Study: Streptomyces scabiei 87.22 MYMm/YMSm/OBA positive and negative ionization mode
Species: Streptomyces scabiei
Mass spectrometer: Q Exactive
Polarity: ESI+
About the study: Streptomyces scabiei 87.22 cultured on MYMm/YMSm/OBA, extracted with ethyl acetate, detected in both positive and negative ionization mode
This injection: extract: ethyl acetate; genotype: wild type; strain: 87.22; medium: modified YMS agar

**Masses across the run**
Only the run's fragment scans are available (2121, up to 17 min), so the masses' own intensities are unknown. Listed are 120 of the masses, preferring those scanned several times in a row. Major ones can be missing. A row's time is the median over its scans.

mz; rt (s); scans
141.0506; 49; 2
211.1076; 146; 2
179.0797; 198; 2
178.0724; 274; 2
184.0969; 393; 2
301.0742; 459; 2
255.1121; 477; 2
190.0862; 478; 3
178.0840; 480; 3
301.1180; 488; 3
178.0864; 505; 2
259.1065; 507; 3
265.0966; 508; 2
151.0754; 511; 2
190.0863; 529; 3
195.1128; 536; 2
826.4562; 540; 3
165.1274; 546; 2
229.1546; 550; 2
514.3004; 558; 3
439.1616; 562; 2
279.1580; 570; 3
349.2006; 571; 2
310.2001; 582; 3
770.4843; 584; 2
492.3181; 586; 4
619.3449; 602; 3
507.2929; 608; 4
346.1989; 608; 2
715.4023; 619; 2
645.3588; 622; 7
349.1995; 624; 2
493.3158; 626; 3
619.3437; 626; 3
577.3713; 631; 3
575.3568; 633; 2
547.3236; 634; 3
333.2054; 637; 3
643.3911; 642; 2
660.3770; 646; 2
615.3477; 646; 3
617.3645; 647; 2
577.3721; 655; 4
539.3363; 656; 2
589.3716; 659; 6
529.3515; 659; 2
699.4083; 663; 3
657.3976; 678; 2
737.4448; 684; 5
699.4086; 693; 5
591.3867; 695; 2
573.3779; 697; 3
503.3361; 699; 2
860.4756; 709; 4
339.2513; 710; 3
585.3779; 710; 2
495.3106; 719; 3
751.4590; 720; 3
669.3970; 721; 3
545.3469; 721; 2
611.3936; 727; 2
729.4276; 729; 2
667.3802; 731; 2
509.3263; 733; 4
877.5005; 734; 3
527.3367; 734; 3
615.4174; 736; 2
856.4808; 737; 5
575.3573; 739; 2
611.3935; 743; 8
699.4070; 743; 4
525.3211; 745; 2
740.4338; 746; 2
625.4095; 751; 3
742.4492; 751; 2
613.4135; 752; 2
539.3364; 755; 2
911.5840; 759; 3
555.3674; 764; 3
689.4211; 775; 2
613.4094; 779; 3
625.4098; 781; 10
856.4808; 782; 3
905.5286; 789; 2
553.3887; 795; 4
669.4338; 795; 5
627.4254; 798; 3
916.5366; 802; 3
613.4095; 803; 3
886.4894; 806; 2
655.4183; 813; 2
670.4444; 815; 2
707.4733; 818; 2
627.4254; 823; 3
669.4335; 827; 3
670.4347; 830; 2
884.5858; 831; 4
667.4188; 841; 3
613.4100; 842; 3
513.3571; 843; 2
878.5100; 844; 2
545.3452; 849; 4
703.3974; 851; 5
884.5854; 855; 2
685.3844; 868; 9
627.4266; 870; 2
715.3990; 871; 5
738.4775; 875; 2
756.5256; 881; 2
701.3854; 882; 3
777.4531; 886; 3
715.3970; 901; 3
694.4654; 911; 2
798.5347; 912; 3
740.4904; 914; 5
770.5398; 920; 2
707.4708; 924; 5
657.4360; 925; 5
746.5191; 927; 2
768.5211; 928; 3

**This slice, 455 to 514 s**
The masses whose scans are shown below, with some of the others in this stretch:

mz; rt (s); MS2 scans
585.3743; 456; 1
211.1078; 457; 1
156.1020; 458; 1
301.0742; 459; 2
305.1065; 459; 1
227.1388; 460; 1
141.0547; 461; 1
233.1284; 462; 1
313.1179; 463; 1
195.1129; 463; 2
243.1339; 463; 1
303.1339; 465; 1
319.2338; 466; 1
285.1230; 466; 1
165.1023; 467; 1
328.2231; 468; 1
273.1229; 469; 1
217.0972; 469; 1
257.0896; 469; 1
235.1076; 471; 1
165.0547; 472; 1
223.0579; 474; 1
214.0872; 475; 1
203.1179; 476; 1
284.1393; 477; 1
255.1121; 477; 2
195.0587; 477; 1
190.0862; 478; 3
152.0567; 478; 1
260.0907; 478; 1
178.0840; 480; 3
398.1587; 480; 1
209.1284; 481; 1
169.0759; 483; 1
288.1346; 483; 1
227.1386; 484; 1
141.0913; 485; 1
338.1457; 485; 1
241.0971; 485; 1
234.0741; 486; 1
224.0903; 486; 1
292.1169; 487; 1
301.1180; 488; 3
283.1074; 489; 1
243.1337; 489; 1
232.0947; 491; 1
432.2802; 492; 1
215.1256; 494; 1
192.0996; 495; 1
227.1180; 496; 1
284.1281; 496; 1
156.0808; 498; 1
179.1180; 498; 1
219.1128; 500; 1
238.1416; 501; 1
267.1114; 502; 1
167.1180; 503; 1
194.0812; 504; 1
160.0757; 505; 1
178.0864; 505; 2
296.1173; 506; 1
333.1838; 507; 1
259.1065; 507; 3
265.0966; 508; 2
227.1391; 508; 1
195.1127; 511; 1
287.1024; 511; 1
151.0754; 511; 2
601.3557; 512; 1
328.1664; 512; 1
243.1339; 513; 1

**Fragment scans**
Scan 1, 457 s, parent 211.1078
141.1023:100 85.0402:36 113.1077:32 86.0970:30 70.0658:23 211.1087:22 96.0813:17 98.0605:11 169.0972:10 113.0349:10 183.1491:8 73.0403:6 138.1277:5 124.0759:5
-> Composition C10H15N2O3+; not identified further. Likely class: Carboxylic acids and derivatives.
Fragment ions: 211.1087: C10H15N2O3+ precursor; 169.0972: C8H13N2O2+ loss of C2H2O; 141.1023: C7H13N2O+ loss of C3H2O2; 124.0759: C7H10NO+ loss of C3H5NO2; 113.1077: C6H13N2+ loss of C4H2O3; 113.0349: C4H5N2O2+ loss of C6H10O; 98.0605: C5H8NO+ loss of C5H7NO2; 96.0813: C6H10N+ loss of C4H5NO3; 86.0970: C5H12N+ loss of C5H3NO3; 85.0402: C3H5N2O+ loss of C7H10O2; 73.0403: C2H5N2O+ loss of C8H10O2; 70.0658: C4H8N+ loss of C6H7NO3

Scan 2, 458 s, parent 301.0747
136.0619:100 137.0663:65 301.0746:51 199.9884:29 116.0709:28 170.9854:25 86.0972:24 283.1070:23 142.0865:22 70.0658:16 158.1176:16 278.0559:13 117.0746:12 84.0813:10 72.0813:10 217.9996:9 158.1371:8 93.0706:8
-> Fragments with one fitting formula: 84.0813 C5H10N+, 72.0813 C4H10N+.

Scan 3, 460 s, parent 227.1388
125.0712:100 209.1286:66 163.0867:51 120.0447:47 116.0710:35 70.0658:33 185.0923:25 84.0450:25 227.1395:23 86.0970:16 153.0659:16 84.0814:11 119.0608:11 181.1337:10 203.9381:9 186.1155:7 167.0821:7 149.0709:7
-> C11H19N2O3+; most likely C11H18N2O3 as [M+H]+. No structure assigned.
Fragment ions: 227.1395: C11H19N2O3+ precursor; 209.1286: C11H17N2O2+ loss of H2O; 185.0923: C8H13N2O3+ loss of C3H6; 181.1337: C10H17N2O+ loss of CH2O2; 167.0821: C8H11N2O2+ loss of C3H8O; 163.0867: C9H11N2O+; 153.0659: C7H9N2O2+ loss of C4H10O; 149.0709: C8H9N2O+; 125.0712: C6H9N2O+ loss of C5H10O2; 120.0447: C7H6NO+; 119.0608: C7H7N2+; 116.0710: C5H10NO2+ loss of C6H9NO; 86.0970: C5H12N+ loss of C6H7NO3; 84.0814: C5H10N+ loss of C6H9NO3; 84.0450: C4H6NO+ loss of C7H13NO2; 70.0658: C4H8N+ loss of C7H11NO3

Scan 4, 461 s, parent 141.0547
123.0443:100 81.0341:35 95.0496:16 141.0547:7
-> C7H9O3+; most likely C7H8O3 as [M+H]+. No structure assigned.
Fragment ions: 141.0547: C7H9O3+ precursor; 123.0443: C7H7O2+ loss of H2O; 95.0496: C6H7O+ loss of CH2O2; 81.0341: C5H5O+ loss of C2H4O2

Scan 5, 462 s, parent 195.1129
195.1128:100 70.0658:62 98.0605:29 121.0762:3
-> Tentatively O=C1C2CCCN2C(=O)C2CCCN12 or a related isomer (C10H14N2O2, [M+H]+).
Fragment ions: 195.1128: C10H15N2O2+ precursor; 121.0762: C7H9N2+ loss of C3H6O2; 98.0605: C5H8NO+ loss of C5H7NO; 70.0658: C4H8N+ loss of C6H7NO2

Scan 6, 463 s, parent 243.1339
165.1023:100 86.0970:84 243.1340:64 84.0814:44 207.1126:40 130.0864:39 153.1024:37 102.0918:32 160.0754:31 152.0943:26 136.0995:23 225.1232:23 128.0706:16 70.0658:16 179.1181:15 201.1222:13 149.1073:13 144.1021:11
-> Composition C11H19N2O4+; not identified further.
Fragment ions: 243.1340: C11H19N2O4+ precursor; 225.1232: C11H17N2O3+ loss of H2O; 207.1126: C11H15N2O2+ loss of 2 H2O; 179.1181: C10H15N2O+ loss of CH2O2 + H2O; 165.1023: C9H13N2O+ loss of C2H6O3; 160.0754: C10H10NO+; 153.1024: C8H13N2O+ loss of C3H6O3; 152.0943: C8H12N2O+•; 149.1073: C9H13N2+ loss of C2H6O4; 144.1021: C7H14NO2+ loss of C4H5NO2; 136.0995: C8H12N2+•; 130.0864: C6H12NO2+ loss of C5H7NO2; 128.0706: C6H10NO2+ loss of C5H9NO2; 102.0918: C5H12NO+ loss of C6H7NO3; 86.0970: C5H12N+ loss of C6H7NO4; 84.0814: C5H10N+ loss of C6H9NO4; 70.0658: C4H8N+ loss of C7H11NO4

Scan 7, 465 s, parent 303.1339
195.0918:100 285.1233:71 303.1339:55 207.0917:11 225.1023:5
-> [M+H]+ of C16H18N2O4; best candidate, uncertain: Aspergillspin B, OCC(O)C(O)CC(O)c1nccc2c1[nH]c1ccccc12. Likely class: Harmala alkaloids.
Ranked candidates for C16H18N2O4 [M+H]+: 62% Aspergillspin B, OCC(O)C(O)CC(O)c1nccc2c1[nH]c1ccccc12; 38% other
Fragment ions: 303.1339: C16H19N2O4+ precursor; 285.1233: C16H17N2O3+ loss of H2O; 225.1023: C14H13N2O+ loss of C2H6O3; 207.0917: C14H11N2+; 195.0918: C13H11N2+ loss of C3H8O4

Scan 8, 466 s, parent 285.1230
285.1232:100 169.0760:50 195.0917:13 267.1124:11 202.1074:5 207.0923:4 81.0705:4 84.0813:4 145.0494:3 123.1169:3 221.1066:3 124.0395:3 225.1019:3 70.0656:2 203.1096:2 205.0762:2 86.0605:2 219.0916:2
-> Elutes with scan 7, and the two masses fit one molecule, C16H18N2O4, as [M+H]+ there and [M+H-H2O]+ here. So this ion is probably C16H17N2O3+.
Fragment ions: 285.1232: C16H17N2O3+ precursor; 267.1124: C16H15N2O2+ loss of H2O; 225.1019: C14H13N2O+ loss of C2H4O2; 219.0916: C15H11N2+; 207.0923: C14H11N2+ loss of C2H6O3; 205.0762: C14H9N2+; 195.0917: C13H11N2+ loss of C3H6O3; 169.0760: C11H9N2+ loss of C5H8O3; 124.0395: C6H6NO2+ loss of C10H11NO; 86.0605: C4H8NO+ loss of C12H9NO2; 84.0813: C5H10N+; 81.0705: C6H9+; 70.0656: C4H8N+

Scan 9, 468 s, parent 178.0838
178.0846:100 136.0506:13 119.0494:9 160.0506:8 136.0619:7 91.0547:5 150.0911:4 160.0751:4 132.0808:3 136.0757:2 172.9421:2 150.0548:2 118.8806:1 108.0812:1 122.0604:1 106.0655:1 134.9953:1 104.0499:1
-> Composition C8H13NNaO2+; not identified further. This ion alone may not settle the call.
Fragment ions: 178.0846: C8H13NNaO2+ precursor; 136.0757: C8H10NO+; 122.0604: C7H8NO+; 119.0494: C8H7O+; 108.0812: C7H10N+ loss of CH3NaO2; 106.0655: C7H8N+; 104.0499: C7H6N+; 91.0547: C7H7+

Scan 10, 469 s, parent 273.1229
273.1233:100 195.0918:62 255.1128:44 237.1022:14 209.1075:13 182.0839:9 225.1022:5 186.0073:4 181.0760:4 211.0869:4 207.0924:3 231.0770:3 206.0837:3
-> C15H17N2O3+; most likely C15H16N2O3 as [M+H]+. No structure assigned. Likely class: Harmala alkaloids.
Ranked candidates for C15H16N2O3 [M+H]+: 19% OCC(O)C(O)Cc1nccc2c1[nH]c1ccccc12 (in silico); 4% 4-(9H-Pyrido[3,4-b]indol-1-yl)-1,2,4-butanetriol, OCC(O)CC(O)c1nccc2c1[nH]c1ccccc12; 77% other
Fragment ions: 273.1233: C15H17N2O3+ precursor; 255.1128: C15H15N2O2+ loss of H2O; 237.1022: C15H13N2O+ loss of 2 H2O; 231.0770: C12H11N2O3+ loss of C3H6; 225.1022: C14H13N2O+ loss of CH4O2; 211.0869: C13H11N2O+ loss of C2H6O2; 209.1075: C14H13N2+ loss of CH2O2 + H2O; 207.0924: C14H11N2+; 195.0918: C13H11N2+ loss of C2H6O3; 182.0839: C12H10N2+•; 181.0760: C12H9N2+ loss of C3H8O3

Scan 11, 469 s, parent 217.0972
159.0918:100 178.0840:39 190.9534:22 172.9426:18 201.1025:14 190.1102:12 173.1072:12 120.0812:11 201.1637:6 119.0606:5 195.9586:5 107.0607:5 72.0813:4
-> Composition C12H13N2O2+; not identified further. This ion alone may not settle the call.
Fragment ions: 173.1072: C11H13N2+ loss of CO2; 159.0918: C10H11N2+ loss of C2H2O2; 120.0812: C8H10N+ loss of C4H3NO2; 119.0606: C7H7N2+ loss of C5H6O2; 107.0607: C6H7N2+ loss of C6H6O2

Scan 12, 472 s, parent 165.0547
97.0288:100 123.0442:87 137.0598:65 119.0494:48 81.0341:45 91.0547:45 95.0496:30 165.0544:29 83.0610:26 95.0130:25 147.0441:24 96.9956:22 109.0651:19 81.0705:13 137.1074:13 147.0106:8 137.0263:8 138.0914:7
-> Composition C9H9O3+; not identified further.
Fragment ions: 165.0544: C9H9O3+ precursor; 147.0441: C9H7O2+ loss of H2O; 137.0598: C8H9O2+ loss of CO; 123.0442: C7H7O2+ loss of C2H2O; 119.0494: C8H7O+ loss of CH2O2; 109.0651: C7H9O+ loss of C2O2; 97.0288: C5H5O2+ loss of C4H4O; 95.0496: C6H7O+ loss of C3H2O2; 95.0130: C5H3O2+ loss of C4H6O; 91.0547: C7H7+ loss of C2H2O3; 81.0705: C6H9+ loss of C3O3; 81.0341: C5H5O+ loss of C4H4O2

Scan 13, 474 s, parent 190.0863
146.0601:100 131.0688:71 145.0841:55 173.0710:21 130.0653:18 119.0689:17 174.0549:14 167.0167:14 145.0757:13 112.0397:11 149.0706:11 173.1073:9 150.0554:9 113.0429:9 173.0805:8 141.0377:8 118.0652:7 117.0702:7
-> C11H12NO2+; most likely C11H11NO2 as [M+H]+. No structure assigned. Some main peaks are unassigned, so the spectrum may be mixed.

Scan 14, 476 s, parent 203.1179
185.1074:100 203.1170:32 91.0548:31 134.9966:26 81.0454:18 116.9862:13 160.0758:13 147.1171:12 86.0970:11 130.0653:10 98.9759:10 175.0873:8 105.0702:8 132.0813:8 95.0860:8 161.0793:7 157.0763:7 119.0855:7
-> C12H15N2O+; most likely C12H14N2O as [M+H]+. No structure assigned.
Fragment ions: 203.1170: C12H15N2O+ precursor; 185.1074: C12H13N2+ loss of H2O; 175.0873: C10H11N2O+ loss of C2H4; 160.0758: C10H10NO+ loss of C2H5N; 157.0763: C10H9N2+ loss of C2H6O; 147.1171: C11H15+ loss of CN2O; 132.0813: C9H10N+ loss of C3H5NO; 130.0653: C9H8N+ loss of C3H7NO; 119.0855: C9H11+ loss of C3H4N2O; 105.0702: C8H9+ loss of C4H6N2O; 95.0860: C7H11+ loss of C5H4N2O; 91.0548: C7H7+ loss of C5H8N2O; 81.0454: C4H5N2+ loss of C8H10O

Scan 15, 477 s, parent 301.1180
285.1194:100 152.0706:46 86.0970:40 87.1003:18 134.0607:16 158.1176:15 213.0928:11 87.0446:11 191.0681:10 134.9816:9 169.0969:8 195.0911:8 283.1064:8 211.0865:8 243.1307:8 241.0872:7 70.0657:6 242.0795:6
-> Ion formula probably C16H17N2O4+.

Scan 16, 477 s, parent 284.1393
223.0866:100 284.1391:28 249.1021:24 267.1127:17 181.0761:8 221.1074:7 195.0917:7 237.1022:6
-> Composition C16H18N3O2+; not identified further.
Fragment ions: 284.1391: C16H18N3O2+ precursor; 267.1127: C16H15N2O2+ loss of NH3; 249.1021: C16H13N2O+ loss of H2O + NH3; 237.1022: C15H13N2O+ loss of CH5NO; 223.0866: C14H11N2O+ loss of C2H7NO; 221.1074: C15H13N2+ loss of CH5NO2; 195.0917: C13H11N2+ loss of C3H7NO2; 181.0761: C12H9N2+ loss of C4H9NO2

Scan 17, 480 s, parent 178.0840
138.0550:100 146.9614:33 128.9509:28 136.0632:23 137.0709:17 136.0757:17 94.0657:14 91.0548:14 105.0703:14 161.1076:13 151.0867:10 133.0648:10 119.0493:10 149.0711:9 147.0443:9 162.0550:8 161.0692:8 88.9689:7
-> Ion formula probably C8H13NNaO2+. This ion alone may not settle the call.

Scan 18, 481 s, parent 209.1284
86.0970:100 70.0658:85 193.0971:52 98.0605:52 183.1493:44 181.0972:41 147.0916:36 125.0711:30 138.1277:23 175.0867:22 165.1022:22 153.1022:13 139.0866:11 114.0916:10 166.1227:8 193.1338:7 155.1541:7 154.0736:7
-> Composition C11H17N2O2+; not identified further. This ion alone may not settle the call.
Fragment ions: 193.0971: C10H13N2O2+ loss of CH4; 181.0972: C9H13N2O2+ loss of C2H4; 175.0867: C10H11N2O+; 166.1227: C10H16NO+ loss of HNCO; 165.1022: C9H13N2O+ loss of C2H4O; 153.1022: C8H13N2O+ loss of C3H4O; 147.0916: C9H11N2+ loss of C2H6O2; 139.0866: C7H11N2O+ loss of C4H6O; 138.1277: C9H16N+ loss of C2HNO2; 125.0711: C6H9N2O+ loss of C5H8O; 114.0916: C6H12NO+ loss of C5H5NO; 98.0605: C5H8NO+ loss of C6H9NO; 86.0970: C5H12N+ loss of C6H5NO2; 70.0658: C4H8N+ loss of C7H9NO2

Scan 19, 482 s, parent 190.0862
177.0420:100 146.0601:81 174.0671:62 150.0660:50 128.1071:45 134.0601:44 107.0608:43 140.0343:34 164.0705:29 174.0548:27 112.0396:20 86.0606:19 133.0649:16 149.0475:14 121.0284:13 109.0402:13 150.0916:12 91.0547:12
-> Ion formula probably C11H12NO2+.
Fragment ions: 174.0671: C11H10O2+•; 174.0548: C10H8NO2+ loss of CH4; 164.0705: C9H10NO2+ loss of C2H2; 149.0475: C8H7NO2+•; 146.0601: C9H8NO+ loss of C2H4O; 134.0601: C8H8NO+ loss of C3H4O; 133.0649: C9H9O+ loss of C2H3NO; 121.0284: C7H5O2+ loss of C4H7N; 112.0396: C5H6NO2+ loss of C6H6; 91.0547: C7H7+ loss of C4H5NO2; 86.0606: C4H8NO+ loss of C7H4O

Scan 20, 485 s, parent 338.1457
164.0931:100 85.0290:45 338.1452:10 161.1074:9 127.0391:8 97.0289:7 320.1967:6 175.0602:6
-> C14H20N5O5+; most likely C14H19N5O5 as [M+H]+. No structure assigned. Likely class: Purine nucleosides.
Fragment ions: 338.1452: C14H20N5O5+ precursor; 175.0602: C7H11O5+ loss of C7H9N5; 164.0931: C7H10N5+ loss of C7H10O5; 161.1074: C10H13N2+ loss of C4H7N3O5; 127.0391: C6H7O3+; 97.0289: C5H5O2+; 85.0290: C4H5O2+

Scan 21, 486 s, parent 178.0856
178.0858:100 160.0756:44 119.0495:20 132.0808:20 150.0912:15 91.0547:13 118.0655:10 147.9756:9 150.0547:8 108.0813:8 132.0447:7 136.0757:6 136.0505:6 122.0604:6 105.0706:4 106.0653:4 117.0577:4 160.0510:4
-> Ion formula probably C10H12NO2+. This scan alone may not settle the call.
Fragment ions: 178.0858: C10H12NO2+ precursor; 160.0756: C10H10NO+ loss of H2O; 150.0912: C9H12NO+ loss of CO; 150.0547: C8H8NO2+ loss of C2H4; 136.0757: C8H10NO+ loss of C2H2O; 132.0808: C9H10N+ loss of CH2O2; 132.0447: C8H6NO+ loss of C2H6O; 122.0604: C7H8NO+ loss of C3H4O; 119.0495: C8H7O+ loss of C2H5NO; 118.0655: C8H8N+ loss of C2H4O2; 108.0813: C7H10N+ loss of C3H2O2; 106.0653: C7H8N+ loss of C3H4O2; 105.0706: C8H9+ loss of C2H3NO2; 91.0547: C7H7+ loss of C3H5NO2

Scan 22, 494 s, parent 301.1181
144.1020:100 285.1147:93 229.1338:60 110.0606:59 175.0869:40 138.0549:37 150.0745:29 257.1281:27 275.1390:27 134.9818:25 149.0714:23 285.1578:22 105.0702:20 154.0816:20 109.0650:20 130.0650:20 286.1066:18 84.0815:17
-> Composition C16H17N2O4+; not identified further. Likely class: Harmala alkaloids. This scan alone may not settle the call.
Fragment ions: 257.1281: C15H17N2O2+ loss of CO2; 229.1338: C14H17N2O+ loss of C2O3; 175.0869: C10H11N2O+ loss of C6H6O3; 149.0714: C8H9N2O+ loss of C8H8O3; 138.0549: C7H8NO2+ loss of C9H9NO2; 130.0650: C9H8N+ loss of C7H9NO4; 110.0606: C6H8NO+ loss of C10H9NO3; 109.0650: C7H9O+ loss of C9H8N2O3; 105.0702: C8H9+ loss of C8H8N2O4; 84.0815: C5H10N+

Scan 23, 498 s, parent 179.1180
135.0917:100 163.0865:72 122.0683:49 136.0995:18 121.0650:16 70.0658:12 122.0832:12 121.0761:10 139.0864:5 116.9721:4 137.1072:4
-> Composition C10H15N2O+; not identified further.
Fragment ions: 163.0865: C9H11N2O+ loss of CH4; 139.0864: C7H11N2O+ loss of C3H4; 137.1072: C8H13N2+ loss of C2H2O; 136.0995: C8H12N2+•; 135.0917: C8H11N2+ loss of C2H4O; 122.0832: C7H10N2+•; 121.0761: C7H9N2+ loss of C3H6O; 121.0650: C8H9O+ loss of C2H6N2; 70.0658: C4H8N+ loss of C6H7NO

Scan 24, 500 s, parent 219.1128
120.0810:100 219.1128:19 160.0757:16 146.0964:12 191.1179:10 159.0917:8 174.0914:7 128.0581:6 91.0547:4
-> C12H15N2O2+; most likely C12H14N2O2 as [M+H]+. No structure assigned. Likely class: Carboxylic acids and derivatives.
Ranked candidates for C12H14N2O2 [M+H]+: 45% Cyclo(L-Phe-Ala), CC1NC(=O)C(Cc2ccccc2)NC1=O; 55% other
Fragment ions: 219.1128: C12H15N2O2+ precursor; 191.1179: C11H15N2O+ loss of CO; 174.0914: C11H12NO+ loss of CH3NO; 160.0757: C10H10NO+ loss of C2H5NO; 159.0917: C10H11N2+ loss of C2H4O2; 146.0964: C10H12N+ loss of C2H3NO2; 120.0810: C8H10N+ loss of C4H5NO2; 91.0547: C7H7+ loss of C5H8N2O2

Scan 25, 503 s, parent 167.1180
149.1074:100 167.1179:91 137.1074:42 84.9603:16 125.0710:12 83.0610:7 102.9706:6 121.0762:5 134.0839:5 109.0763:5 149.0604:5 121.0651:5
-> Composition C9H15N2O+; not identified further.
Fragment ions: 167.1179: C9H15N2O+ precursor; 149.1074: C9H13N2+ loss of H2O; 137.1074: C8H13N2+ loss of CH2O; 125.0710: C6H9N2O+ loss of C3H6; 121.0762: C7H9N2+ loss of C2H6O; 121.0651: C8H9O+ loss of CH6N2; 109.0763: C6H9N2+ loss of C3H6O; 83.0610: C4H7N2+ loss of C5H8O

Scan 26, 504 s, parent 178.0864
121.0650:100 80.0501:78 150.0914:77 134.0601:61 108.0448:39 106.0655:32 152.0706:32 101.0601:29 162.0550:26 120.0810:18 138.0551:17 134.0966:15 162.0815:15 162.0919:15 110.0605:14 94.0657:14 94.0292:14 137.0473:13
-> [M+H-H2O]+ of C10H13NO3; best candidate, uncertain: N-Acetyldopamine, CC(=O)NCCc1ccc(O)c(O)c1.
Ranked candidates for C10H13NO3 [M+H-H2O]+: 61% N-Acetyldopamine, CC(=O)NCCc1ccc(O)c(O)c1; 3% 2-hydroxy-N-[2-(4-hydroxyphenyl)ethyl]acetamide, O=C(CO)NCCc1ccc(O)cc1 (in silico); 36% other
Fragment ions: 162.0550: C9H8NO2+ loss of CH4; 152.0706: C8H10NO2+ loss of C2H2; 150.0914: C9H12NO+ loss of CO; 138.0551: C7H8NO2+ loss of C3H4; 137.0473: C7H7NO2+•; 134.0966: C9H12N+ loss of CO2; 134.0601: C8H8NO+ loss of C2H4O; 121.0650: C8H9O+ loss of C2H3NO; 120.0810: C8H10N+ loss of C2H2O2; 110.0605: C6H8NO+ loss of C4H4O; 108.0448: C6H6NO+ loss of C4H6O; 106.0655: C7H8N+ loss of C3H4O2; 101.0601: C5H9O2+ loss of C5H3N; 94.0657: C6H8N+ loss of C4H4O2; 94.0292: C5H4NO+ loss of C5H8O; 80.0501: C5H6N+ loss of C5H6O2

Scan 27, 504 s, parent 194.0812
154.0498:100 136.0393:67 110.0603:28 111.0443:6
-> Composition C10H12NO3+; not identified further.
Fragment ions: 154.0498: C7H8NO3+ loss of C3H4; 136.0393: C7H6NO2+ loss of C3H6O; 111.0443: C6H7O2+ loss of C4H5NO; 110.0603: C6H8NO+ loss of C4H4O2

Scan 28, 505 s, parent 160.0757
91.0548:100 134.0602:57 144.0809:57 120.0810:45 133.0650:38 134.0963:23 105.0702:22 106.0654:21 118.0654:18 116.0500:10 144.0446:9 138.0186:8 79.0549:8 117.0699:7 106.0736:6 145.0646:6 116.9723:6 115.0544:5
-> Comes out with scan 26, and the two masses fit one molecule, C10H13NO3, as [M+H-H2O]+ there and [M+H-2H2O]+ here. The ion is then C10H10NO+.
Fragment ions: 144.0446: C9H6NO+ loss of CH4; 134.0602: C8H8NO+ loss of C2H2; 133.0650: C9H9O+ loss of HCN; 118.0654: C8H8N+ loss of C2H2O; 117.0699: C9H9+ loss of HNCO; 116.0500: C8H6N+ loss of C2H4O; 115.0544: C9H7+ loss of CH3NO; 106.0654: C7H8N+ loss of C3H2O; 105.0702: C8H9+ loss of C2HNO; 91.0548: C7H7+ loss of C3H3NO; 79.0549: C6H7+ loss of C4H3NO

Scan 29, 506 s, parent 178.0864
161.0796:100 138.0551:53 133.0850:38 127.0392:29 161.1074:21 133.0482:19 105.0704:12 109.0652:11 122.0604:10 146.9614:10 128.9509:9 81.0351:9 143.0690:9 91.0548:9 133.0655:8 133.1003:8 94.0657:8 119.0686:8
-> Composition C10H12NO2+; not identified further. This scan alone may not settle the call. Some main peaks are unassigned, so the spectrum may be mixed.

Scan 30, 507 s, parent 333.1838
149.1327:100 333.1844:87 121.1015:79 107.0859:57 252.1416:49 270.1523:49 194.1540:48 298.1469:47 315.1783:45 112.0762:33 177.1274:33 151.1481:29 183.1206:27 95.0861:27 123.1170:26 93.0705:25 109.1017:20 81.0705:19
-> C15H29N2O4S+; most likely C15H28N2O4S as [M+H]+. No structure assigned. Likely class: Carboxylic acids and derivatives.
Fragment ions: 333.1844: C15H29N2O4S+ precursor; 298.1469: C15H24NO3S+ loss of H2O + NH3; 270.1523: C14H24NO2S+ loss of CH5NO2; 252.1416: C14H22NOS+; 194.1540: C12H20NO+ loss of C3H9NO3S; 183.1206: C11H19S+ loss of C4H10N2O4; 177.1274: C12H17O+; 151.1481: C11H19+ loss of C4H10N2O4S; 149.1327: C11H17+ loss of C4H12N2O4S; 123.1170: C9H15+; 121.1015: C9H13+; 112.0762: C6H10NO+; 109.1017: C8H13+; 107.0859: C8H11+; 95.0861: C7H11+; 93.0705: C7H9+; 81.0705: C6H9+

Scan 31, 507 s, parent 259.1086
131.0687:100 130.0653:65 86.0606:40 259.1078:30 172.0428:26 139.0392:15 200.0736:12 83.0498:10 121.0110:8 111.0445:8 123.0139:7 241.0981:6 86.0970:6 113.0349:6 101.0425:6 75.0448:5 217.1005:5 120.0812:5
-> Neutral losses: C5H7NO3 to 130.0653. Fragments with one fitting formula: 139.0392 C7H7O3+, 130.0653 C9H8N+, 113.0349 C4H5N2O2+, 111.0445 C6H7O2+, 86.0606 C4H8NO+. Commonly read as 130.0653 (indole methylene), though other structures fit.

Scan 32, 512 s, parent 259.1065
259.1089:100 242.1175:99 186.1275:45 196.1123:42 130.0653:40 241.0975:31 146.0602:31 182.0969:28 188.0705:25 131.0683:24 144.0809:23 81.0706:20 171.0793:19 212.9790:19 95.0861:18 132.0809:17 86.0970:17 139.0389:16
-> Neutral losses: H2O to 241.0975, C5H7NO3 to 130.0653. Fragments with one fitting formula: 144.0809 C10H10N+, 139.0389 C7H7O3+, 132.0809 C9H10N+, 130.0653 C9H8N+, 95.0861 C7H11+, 86.0970 C5H12N+. Commonly read as 130.0653 (indole methylene), 86.0970 (leucine or isoleucine immonium), though other structures fit.

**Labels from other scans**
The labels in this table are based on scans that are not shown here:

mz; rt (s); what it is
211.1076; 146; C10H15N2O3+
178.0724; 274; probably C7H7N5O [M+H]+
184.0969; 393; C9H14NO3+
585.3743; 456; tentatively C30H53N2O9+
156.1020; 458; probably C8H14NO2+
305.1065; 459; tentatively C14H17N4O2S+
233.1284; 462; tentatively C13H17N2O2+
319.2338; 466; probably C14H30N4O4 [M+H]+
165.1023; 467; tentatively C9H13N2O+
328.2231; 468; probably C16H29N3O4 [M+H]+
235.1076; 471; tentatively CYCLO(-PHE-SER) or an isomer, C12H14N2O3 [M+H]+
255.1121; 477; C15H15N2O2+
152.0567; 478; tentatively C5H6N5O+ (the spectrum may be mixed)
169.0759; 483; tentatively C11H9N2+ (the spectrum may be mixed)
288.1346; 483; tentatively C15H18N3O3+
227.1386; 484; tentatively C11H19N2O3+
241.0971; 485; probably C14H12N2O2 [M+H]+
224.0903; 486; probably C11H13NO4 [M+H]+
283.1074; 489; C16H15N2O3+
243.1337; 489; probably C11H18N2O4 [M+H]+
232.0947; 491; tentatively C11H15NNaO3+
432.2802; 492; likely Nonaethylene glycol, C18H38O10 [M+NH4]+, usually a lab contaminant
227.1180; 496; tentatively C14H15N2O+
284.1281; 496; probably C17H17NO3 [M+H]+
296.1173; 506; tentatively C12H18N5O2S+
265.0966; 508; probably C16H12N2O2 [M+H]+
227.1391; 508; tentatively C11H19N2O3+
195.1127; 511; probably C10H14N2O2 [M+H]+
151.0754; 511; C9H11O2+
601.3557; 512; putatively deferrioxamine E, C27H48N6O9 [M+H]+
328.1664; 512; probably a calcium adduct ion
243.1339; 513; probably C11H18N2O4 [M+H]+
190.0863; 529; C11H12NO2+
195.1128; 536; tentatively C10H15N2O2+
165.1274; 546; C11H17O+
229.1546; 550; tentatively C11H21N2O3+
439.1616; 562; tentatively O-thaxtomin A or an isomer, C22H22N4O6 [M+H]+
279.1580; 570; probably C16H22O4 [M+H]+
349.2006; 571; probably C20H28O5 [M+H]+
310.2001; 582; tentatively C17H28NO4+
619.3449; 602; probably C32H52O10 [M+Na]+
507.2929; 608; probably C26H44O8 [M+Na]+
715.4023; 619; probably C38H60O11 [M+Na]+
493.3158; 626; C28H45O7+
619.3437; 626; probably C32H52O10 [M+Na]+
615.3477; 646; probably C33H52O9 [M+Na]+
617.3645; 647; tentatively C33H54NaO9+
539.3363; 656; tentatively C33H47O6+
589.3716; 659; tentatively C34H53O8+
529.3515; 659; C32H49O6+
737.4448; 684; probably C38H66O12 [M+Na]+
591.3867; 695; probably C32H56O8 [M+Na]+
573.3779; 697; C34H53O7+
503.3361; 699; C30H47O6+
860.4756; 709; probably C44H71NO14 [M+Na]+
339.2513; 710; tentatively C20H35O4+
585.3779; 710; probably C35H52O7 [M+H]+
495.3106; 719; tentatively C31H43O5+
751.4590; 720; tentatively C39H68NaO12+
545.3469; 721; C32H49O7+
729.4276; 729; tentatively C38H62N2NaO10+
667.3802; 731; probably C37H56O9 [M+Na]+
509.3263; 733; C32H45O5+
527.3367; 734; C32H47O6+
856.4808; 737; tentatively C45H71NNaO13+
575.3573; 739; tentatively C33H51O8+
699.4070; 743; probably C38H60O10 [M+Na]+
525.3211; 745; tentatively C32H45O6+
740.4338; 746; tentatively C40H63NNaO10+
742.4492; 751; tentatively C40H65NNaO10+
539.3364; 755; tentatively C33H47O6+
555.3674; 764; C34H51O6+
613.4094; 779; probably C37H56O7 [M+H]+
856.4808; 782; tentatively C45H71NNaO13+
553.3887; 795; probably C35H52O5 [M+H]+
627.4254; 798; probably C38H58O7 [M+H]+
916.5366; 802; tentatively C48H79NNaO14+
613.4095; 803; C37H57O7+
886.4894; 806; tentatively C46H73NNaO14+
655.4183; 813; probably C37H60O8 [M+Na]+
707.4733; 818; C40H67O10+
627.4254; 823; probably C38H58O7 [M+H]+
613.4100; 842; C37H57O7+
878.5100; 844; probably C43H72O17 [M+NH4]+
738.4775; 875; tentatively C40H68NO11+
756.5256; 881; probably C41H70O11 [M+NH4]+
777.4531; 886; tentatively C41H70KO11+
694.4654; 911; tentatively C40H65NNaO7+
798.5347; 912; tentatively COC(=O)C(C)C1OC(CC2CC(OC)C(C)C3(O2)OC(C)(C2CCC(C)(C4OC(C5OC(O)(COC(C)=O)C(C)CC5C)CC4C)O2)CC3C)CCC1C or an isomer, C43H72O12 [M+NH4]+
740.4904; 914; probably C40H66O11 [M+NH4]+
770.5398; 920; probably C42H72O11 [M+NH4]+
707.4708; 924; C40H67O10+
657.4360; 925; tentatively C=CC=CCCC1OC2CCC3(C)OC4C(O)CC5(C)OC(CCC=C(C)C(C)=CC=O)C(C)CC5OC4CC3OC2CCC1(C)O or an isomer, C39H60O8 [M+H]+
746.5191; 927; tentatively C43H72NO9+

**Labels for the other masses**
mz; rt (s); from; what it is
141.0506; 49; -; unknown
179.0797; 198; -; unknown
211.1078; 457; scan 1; C10H15N2O3+
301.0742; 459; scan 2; unknown
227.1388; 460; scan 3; probably C11H18N2O3 [M+H]+
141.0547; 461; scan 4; probably C7H8O3 [M+H]+
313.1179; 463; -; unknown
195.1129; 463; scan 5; tentatively O=C1C2CCCN2C(=O)C2CCCN12 or an isomer, C10H14N2O2 [M+H]+
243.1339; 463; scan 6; C11H19N2O4+
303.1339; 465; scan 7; tentatively Aspergillspin B, C16H18N2O4 [M+H]+
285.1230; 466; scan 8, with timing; probably [M+H-H2O]+ of the molecule that gives 303.1339 (tentatively Aspergillspin B)
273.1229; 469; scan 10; probably C15H16N2O3 [M+H]+
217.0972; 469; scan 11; probably C12H13N2O2+
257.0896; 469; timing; probably [M+Na]+ of the molecule that gives 235.1076 (tentatively CYCLO(-PHE-SER) or an isomer)
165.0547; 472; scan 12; C9H9O3+
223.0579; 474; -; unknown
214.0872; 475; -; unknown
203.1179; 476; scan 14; probably C12H14N2O [M+H]+
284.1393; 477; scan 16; C16H18N3O2+
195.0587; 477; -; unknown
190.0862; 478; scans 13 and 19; probably C11H11NO2 [M+H]+ (the spectrum may be mixed)
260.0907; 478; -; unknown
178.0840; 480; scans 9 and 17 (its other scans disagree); probably C8H13NNaO2+
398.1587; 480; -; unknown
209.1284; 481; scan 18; probably C11H17N2O2+
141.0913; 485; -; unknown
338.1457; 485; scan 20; probably C14H19N5O5 [M+H]+
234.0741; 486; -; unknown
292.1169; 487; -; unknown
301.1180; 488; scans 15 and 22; tentatively C16H17N2O4+
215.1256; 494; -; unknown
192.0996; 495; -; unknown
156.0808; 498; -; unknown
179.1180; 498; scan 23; C10H15N2O+
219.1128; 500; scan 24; probably C12H14N2O2 [M+H]+
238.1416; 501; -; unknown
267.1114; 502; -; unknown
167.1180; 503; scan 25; C9H15N2O+
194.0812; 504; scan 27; C10H12NO3+
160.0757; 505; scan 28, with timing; probably [M+H-2H2O]+ of the molecule that gives 178.0864 (tentatively N-Acetyldopamine)
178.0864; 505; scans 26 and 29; tentatively N-Acetyldopamine, C10H13NO3 [M+H-H2O]+
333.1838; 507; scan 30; probably C15H28N2O4S [M+H]+
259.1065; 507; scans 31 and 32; unknown
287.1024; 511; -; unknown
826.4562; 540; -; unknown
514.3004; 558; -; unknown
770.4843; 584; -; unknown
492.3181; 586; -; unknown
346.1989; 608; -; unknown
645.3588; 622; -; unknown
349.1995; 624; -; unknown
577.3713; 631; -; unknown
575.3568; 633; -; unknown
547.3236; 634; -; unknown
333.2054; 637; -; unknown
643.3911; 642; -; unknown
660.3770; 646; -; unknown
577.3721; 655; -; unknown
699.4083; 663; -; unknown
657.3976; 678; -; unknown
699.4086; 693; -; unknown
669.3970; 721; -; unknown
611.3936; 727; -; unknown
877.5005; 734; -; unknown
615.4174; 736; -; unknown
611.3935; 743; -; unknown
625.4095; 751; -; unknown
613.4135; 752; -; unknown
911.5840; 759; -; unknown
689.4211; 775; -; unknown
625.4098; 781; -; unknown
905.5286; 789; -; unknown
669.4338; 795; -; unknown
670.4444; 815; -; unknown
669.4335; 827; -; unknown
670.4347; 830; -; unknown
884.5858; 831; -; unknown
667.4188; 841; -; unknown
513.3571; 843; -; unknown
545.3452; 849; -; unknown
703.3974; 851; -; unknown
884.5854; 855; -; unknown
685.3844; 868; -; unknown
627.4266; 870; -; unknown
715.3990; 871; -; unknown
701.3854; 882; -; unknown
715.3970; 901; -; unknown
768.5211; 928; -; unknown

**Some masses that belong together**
- At 465 s, 2 masses probably come from one molecule, tentatively Aspergillspin B (C16H18N2O4): 303.1339 [M+H]+ and 285.1230 [M+H-H2O]+.
- At 471 s, 2 masses probably come from one molecule, tentatively CYCLO(-PHE-SER) or an isomer (C12H14N2O3): 235.1076 [M+H]+ and 257.0896 [M+Na]+.
- At 505 s, 2 masses probably come from one molecule, tentatively N-Acetyldopamine (C10H13NO3): 178.0864 [M+H-H2O]+ and 160.0757 [M+H-2H2O]+.